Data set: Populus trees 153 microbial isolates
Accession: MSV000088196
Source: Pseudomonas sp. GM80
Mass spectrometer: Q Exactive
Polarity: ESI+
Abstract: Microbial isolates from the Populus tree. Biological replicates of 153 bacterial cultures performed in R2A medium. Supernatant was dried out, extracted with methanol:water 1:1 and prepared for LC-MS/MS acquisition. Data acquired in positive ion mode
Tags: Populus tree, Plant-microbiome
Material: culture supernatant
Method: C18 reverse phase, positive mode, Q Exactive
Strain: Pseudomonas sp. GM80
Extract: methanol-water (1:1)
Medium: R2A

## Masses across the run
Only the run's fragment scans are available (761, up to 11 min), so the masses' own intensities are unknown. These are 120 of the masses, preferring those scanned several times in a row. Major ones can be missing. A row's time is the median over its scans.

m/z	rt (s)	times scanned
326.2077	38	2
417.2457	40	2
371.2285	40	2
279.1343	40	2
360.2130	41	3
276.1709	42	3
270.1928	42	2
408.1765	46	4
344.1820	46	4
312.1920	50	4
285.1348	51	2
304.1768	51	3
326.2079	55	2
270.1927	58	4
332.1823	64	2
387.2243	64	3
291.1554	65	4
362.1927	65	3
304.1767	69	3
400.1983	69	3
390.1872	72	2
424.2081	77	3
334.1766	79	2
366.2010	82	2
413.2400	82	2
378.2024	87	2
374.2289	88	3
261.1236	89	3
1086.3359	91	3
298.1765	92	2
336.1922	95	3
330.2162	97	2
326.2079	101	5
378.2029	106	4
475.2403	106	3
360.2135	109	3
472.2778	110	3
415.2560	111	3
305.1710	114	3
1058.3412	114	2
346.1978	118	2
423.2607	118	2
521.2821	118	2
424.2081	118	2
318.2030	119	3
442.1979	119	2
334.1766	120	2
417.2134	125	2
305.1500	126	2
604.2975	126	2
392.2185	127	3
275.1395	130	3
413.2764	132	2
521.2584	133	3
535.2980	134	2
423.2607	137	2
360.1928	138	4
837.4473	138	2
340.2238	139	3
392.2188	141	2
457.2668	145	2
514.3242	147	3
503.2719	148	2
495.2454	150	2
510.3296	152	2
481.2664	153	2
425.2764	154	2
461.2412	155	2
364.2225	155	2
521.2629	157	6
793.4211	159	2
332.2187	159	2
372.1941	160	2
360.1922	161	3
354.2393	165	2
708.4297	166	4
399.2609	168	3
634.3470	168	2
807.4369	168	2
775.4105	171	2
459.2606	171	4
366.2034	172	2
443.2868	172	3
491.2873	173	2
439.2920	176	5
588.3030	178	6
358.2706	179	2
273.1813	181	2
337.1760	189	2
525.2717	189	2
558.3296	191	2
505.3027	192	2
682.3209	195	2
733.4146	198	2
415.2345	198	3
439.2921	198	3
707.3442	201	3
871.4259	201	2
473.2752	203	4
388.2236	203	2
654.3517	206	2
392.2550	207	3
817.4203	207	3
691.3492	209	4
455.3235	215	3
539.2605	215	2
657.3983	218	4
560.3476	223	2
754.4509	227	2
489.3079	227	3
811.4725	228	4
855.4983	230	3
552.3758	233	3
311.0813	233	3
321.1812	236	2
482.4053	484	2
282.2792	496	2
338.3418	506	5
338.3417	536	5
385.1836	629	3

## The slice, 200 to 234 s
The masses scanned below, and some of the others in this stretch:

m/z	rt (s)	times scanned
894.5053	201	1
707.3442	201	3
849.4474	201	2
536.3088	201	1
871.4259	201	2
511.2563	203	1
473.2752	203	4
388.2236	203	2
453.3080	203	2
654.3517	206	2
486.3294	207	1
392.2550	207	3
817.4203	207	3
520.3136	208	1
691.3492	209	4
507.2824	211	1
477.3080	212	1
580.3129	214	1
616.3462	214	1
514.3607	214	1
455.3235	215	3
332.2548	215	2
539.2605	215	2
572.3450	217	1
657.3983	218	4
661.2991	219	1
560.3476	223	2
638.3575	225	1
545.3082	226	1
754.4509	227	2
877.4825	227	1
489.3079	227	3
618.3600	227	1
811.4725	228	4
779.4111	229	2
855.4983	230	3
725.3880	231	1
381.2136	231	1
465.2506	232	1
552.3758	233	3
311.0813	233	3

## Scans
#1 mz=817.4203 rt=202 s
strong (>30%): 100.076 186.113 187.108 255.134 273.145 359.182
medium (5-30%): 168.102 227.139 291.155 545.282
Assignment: Low-mass fragments fit 100.076 C5H10NO+.

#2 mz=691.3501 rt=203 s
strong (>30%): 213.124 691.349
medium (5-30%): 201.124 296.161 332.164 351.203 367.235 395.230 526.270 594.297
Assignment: Best ion formula, uncertain: C33H51N6O8S+.
Peak formulas, by exact mass:
691.349 C33H51N6O8S+ precursor
594.297 C28H44N5O7S+
395.230 C19H31N4O5+
367.235 C18H31N4O4+
296.161 C14H22N3O4+
213.124 C10H17N2O3+
201.124 C9H17N2O3+

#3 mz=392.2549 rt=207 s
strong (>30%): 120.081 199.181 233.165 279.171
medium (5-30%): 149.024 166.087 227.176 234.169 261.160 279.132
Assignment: [M+H]+ of C21H33N3O4; a weak lead is Leu-Ile-Phe, CCC(C)C(NC(=O)C(N)CC(C)C)C(=O)NC(Cc1ccccc1)C(=O)O or something close to it. Likely class: Polypeptides.
Peak formulas, by exact mass:
279.171 C15H23N2O3+
261.160 C15H21N2O2+
233.165 C14H21N2O+
227.176 C12H23N2O2+
199.181 C11H23N2O+
166.087 C9H12NO2+
149.024 C8H5O3+

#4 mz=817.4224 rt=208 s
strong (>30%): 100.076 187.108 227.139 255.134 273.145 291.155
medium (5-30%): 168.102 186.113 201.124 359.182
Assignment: Low-mass fragments fit 100.076 C5H10NO+.

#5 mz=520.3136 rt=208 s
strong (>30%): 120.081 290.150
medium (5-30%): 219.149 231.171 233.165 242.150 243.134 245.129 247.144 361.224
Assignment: Likely formula C26H41N5O6 ([M+H]+, ion C26H42N5O6+).
Peak formulas, by exact mass:
361.224 C19H29N4O3+
290.150 C15H20N3O3+
247.144 C14H19N2O2+
245.129 C14H17N2O2+
243.134 C11H19N2O4+
242.150 C11H20N3O3+
233.165 C14H21N2O+
231.171 C11H23N2O3+
219.149 C13H19N2O+

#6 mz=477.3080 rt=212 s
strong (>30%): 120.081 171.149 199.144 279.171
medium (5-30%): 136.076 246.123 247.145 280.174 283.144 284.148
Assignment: Likely formula C25H40N4O5 ([M+H]+, ion C25H41N4O5+). Likely class: Polypeptides.
Peak formulas, by exact mass:
279.171 C15H23N2O3+
247.145 C14H19N2O2+
246.123 C13H16N3O2+
199.144 C10H19N2O2+
171.149 C9H19N2O+

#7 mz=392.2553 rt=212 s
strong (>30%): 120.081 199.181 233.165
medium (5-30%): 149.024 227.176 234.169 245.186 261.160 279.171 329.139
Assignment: [M+H]+ of C21H33N3O4; a weak lead is Leu-Ile-Phe, CCC(C)C(NC(=O)C(N)CC(C)C)C(=O)NC(Cc1ccccc1)C(=O)O or something close to it. Likely class: Polypeptides.
Peak formulas, by exact mass:
279.171 C15H23N2O3+
261.160 C15H21N2O2+
245.186 C12H25N2O3+
233.165 C14H21N2O+
227.176 C12H23N2O2+
199.181 C11H23N2O+
149.024 C8H5O3+

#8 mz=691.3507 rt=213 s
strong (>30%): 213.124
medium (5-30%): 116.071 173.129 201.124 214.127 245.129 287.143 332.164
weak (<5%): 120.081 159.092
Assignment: Best ion formula, uncertain: C33H51N6O8S+. Likely class: Polypeptides.
Peak formulas, by exact mass:
245.129 C14H17N2O2+
213.124 C10H17N2O3+
201.124 C9H17N2O3+
173.129 C8H17N2O2+
159.092 C10H11N2+
116.071 C5H10NO2+

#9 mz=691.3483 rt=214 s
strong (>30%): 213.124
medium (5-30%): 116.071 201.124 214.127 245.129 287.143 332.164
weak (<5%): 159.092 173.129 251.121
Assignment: Best ion formula, uncertain: C33H51N6O8S+. Likely class: Polypeptides.
Peak formulas, by exact mass:
245.129 C14H17N2O2+
213.124 C10H17N2O3+
201.124 C9H17N2O3+
173.129 C8H17N2O2+
116.071 C5H10NO2+

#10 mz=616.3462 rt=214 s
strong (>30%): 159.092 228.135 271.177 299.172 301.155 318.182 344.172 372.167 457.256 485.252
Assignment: Candidate ion formulas, none certain: C30H46N7O7+, score 0.17. Low-mass fragments fit 159.092 C10H11N2+.

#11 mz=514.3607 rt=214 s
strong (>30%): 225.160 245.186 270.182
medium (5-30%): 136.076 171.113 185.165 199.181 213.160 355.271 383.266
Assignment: Likely formula C25H47N5O6 ([M+H]+, ion C25H48N5O6+).
Peak formulas, by exact mass:
383.266 C19H35N4O4+
355.271 C18H35N4O3+
270.182 C13H24N3O3+
245.186 C12H25N2O3+
225.160 C12H21N2O2+
213.160 C11H21N2O2+
199.181 C11H23N2O+
185.165 C10H21N2O+
171.113 C8H15N2O2+

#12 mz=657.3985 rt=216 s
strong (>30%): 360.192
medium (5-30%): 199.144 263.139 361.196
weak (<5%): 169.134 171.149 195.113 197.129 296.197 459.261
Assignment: Likely CC(C)C(N)C(=O)NC(C(=O)NC(C(=O)N1CCCC1C(=O)N1CCCC1C(=O)NC(Cc1ccccc1)C(=O)O)C(C)C)C(C)C or a close isomer (C34H52N6O7, [M+H]+). Likely class: Polypeptides.
Peak formulas, by exact mass:
360.192 C19H26N3O4+
263.139 C14H19N2O3+
199.144 C10H19N2O2+
197.129 C10H17N2O2+

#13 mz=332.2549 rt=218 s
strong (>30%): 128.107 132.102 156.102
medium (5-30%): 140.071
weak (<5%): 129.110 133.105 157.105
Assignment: Likely formula C16H30N2O4 ([M+NH4]+, ion C16H34N3O4+). Likely class: Carboxylic acids and derivatives.
Peak formulas, by exact mass:
156.102 C8H14NO2+
140.071 C7H10NO2+
132.102 C6H14NO2+
128.107 C7H14NO+

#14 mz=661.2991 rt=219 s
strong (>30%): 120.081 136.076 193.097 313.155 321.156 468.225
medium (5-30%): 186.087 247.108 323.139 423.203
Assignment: Likely formula C34H40N6O8 ([M+H]+, ion C34H41N6O8+). Likely class: Polypeptides.
Peak formulas, by exact mass:
468.225 C24H30N5O5+
323.139 C19H19N2O3+
321.156 C15H21N4O4+
313.155 C18H21N2O3+
247.108 C13H15N2O3+
193.097 C10H13N2O2+
186.087 C7H12N3O3+

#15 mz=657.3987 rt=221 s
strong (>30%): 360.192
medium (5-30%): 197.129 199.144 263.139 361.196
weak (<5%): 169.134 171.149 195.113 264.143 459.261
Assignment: Likely CC(C)C(N)C(=O)NC(C(=O)NC(C(=O)N1CCCC1C(=O)N1CCCC1C(=O)NC(Cc1ccccc1)C(=O)O)C(C)C)C(C)C or a close isomer (C34H52N6O7, [M+H]+). Likely class: Polypeptides.
Peak formulas, by exact mass:
360.192 C19H26N3O4+
263.139 C14H19N2O3+
199.144 C10H19N2O2+
197.129 C10H17N2O2+

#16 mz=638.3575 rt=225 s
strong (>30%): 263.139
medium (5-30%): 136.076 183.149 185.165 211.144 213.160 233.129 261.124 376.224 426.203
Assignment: Likely formula C34H47N5O7 ([M+H]+, ion C34H48N5O7+). Likely class: Polypeptides.
Peak formulas, by exact mass:
426.203 C23H28N3O5+
376.224 C20H30N3O4+
263.139 C14H19N2O3+
261.124 C14H17N2O3+
233.129 C13H17N2O2+
213.160 C11H21N2O2+
211.144 C11H19N2O2+
185.165 C10H21N2O+
183.149 C10H19N2O+

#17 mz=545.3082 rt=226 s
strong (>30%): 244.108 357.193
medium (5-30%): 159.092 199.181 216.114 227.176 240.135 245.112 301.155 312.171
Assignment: Likely formula C27H40N6O6 ([M+H]+, ion C27H41N6O6+). Likely class: Polypeptides.
Peak formulas, by exact mass:
357.193 C19H25N4O3+
312.171 C18H22N3O2+
301.155 C17H21N2O3+
244.108 C13H14N3O2+
240.135 C11H18N3O3+
227.176 C12H23N2O2+
216.114 C12H14N3O+
199.181 C11H23N2O+
159.092 C10H11N2+

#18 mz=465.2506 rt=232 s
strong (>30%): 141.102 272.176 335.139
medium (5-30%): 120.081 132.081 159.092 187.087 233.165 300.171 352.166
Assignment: [M+H]+ of C26H32N4O4; a weak lead is CCC(C)C(N)C(=O)NC(Cc1c[nH]c2ccccc12)C(=O)NC(Cc1ccccc1)C(=O)O or something close to it. Likely class: Polypeptides.
Peak formulas, by exact mass:
352.166 C20H22N3O3+
335.139 C20H19N2O3+
300.171 C17H22N3O2+
272.176 C16H22N3O+
233.165 C14H21N2O+
187.087 C11H11N2O+
159.092 C10H11N2+
141.102 C7H13N2O+
132.081 C9H10N+

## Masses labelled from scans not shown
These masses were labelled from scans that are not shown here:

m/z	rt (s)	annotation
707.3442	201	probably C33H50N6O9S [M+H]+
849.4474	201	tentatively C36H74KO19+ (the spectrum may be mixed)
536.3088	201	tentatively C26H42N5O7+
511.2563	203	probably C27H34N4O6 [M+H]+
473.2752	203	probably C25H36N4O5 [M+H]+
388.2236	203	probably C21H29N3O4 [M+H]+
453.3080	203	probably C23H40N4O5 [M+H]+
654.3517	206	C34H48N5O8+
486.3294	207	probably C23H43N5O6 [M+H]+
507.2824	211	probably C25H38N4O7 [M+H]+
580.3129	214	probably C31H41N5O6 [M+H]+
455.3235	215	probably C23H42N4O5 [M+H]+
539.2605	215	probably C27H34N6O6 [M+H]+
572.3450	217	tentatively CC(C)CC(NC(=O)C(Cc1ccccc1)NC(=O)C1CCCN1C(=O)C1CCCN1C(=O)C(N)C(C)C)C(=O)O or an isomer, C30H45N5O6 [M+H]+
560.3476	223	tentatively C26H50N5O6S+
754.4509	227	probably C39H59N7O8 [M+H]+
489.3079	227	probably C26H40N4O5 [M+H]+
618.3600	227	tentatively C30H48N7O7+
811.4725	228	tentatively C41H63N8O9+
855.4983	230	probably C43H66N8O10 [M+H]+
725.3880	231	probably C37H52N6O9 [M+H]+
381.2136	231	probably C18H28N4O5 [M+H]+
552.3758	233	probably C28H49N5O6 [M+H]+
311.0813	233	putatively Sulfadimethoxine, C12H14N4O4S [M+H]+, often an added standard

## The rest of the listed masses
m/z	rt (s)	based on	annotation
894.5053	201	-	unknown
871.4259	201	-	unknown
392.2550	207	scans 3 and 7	tentatively Leu-Ile-Phe or an isomer, C21H33N3O4 [M+H]+
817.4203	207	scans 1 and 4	unknown
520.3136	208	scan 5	probably C26H41N5O6 [M+H]+
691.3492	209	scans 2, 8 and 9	tentatively C33H51N6O8S+
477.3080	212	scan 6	probably C25H40N4O5 [M+H]+
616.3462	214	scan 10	unknown
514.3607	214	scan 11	probably C25H47N5O6 [M+H]+
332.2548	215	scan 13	probably C16H30N2O4 [M+NH4]+
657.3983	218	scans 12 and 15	likely CC(C)C(N)C(=O)NC(C(=O)NC(C(=O)N1CCCC1C(=O)N1CCCC1C(=O)NC(Cc1ccccc1)C(=O)O)C(C)C)C(C)C or an isomer, C34H52N6O7 [M+H]+
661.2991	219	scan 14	probably C34H40N6O8 [M+H]+
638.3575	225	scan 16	probably C34H47N5O7 [M+H]+
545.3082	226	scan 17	probably C27H40N6O6 [M+H]+
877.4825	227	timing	probably [M+Na]+ of the molecule that gives 855.4983 (C43H66N8O10)
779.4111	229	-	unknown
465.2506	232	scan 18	tentatively CCC(C)C(N)C(=O)NC(Cc1c[nH]c2ccccc12)C(=O)NC(Cc1ccccc1)C(=O)O or an isomer, C26H32N4O4 [M+H]+

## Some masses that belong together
- At 230 s, 2 masses probably come from one molecule, C43H66N8O10: 855.4983 [M+H]+ and 877.4825 [M+Na]+.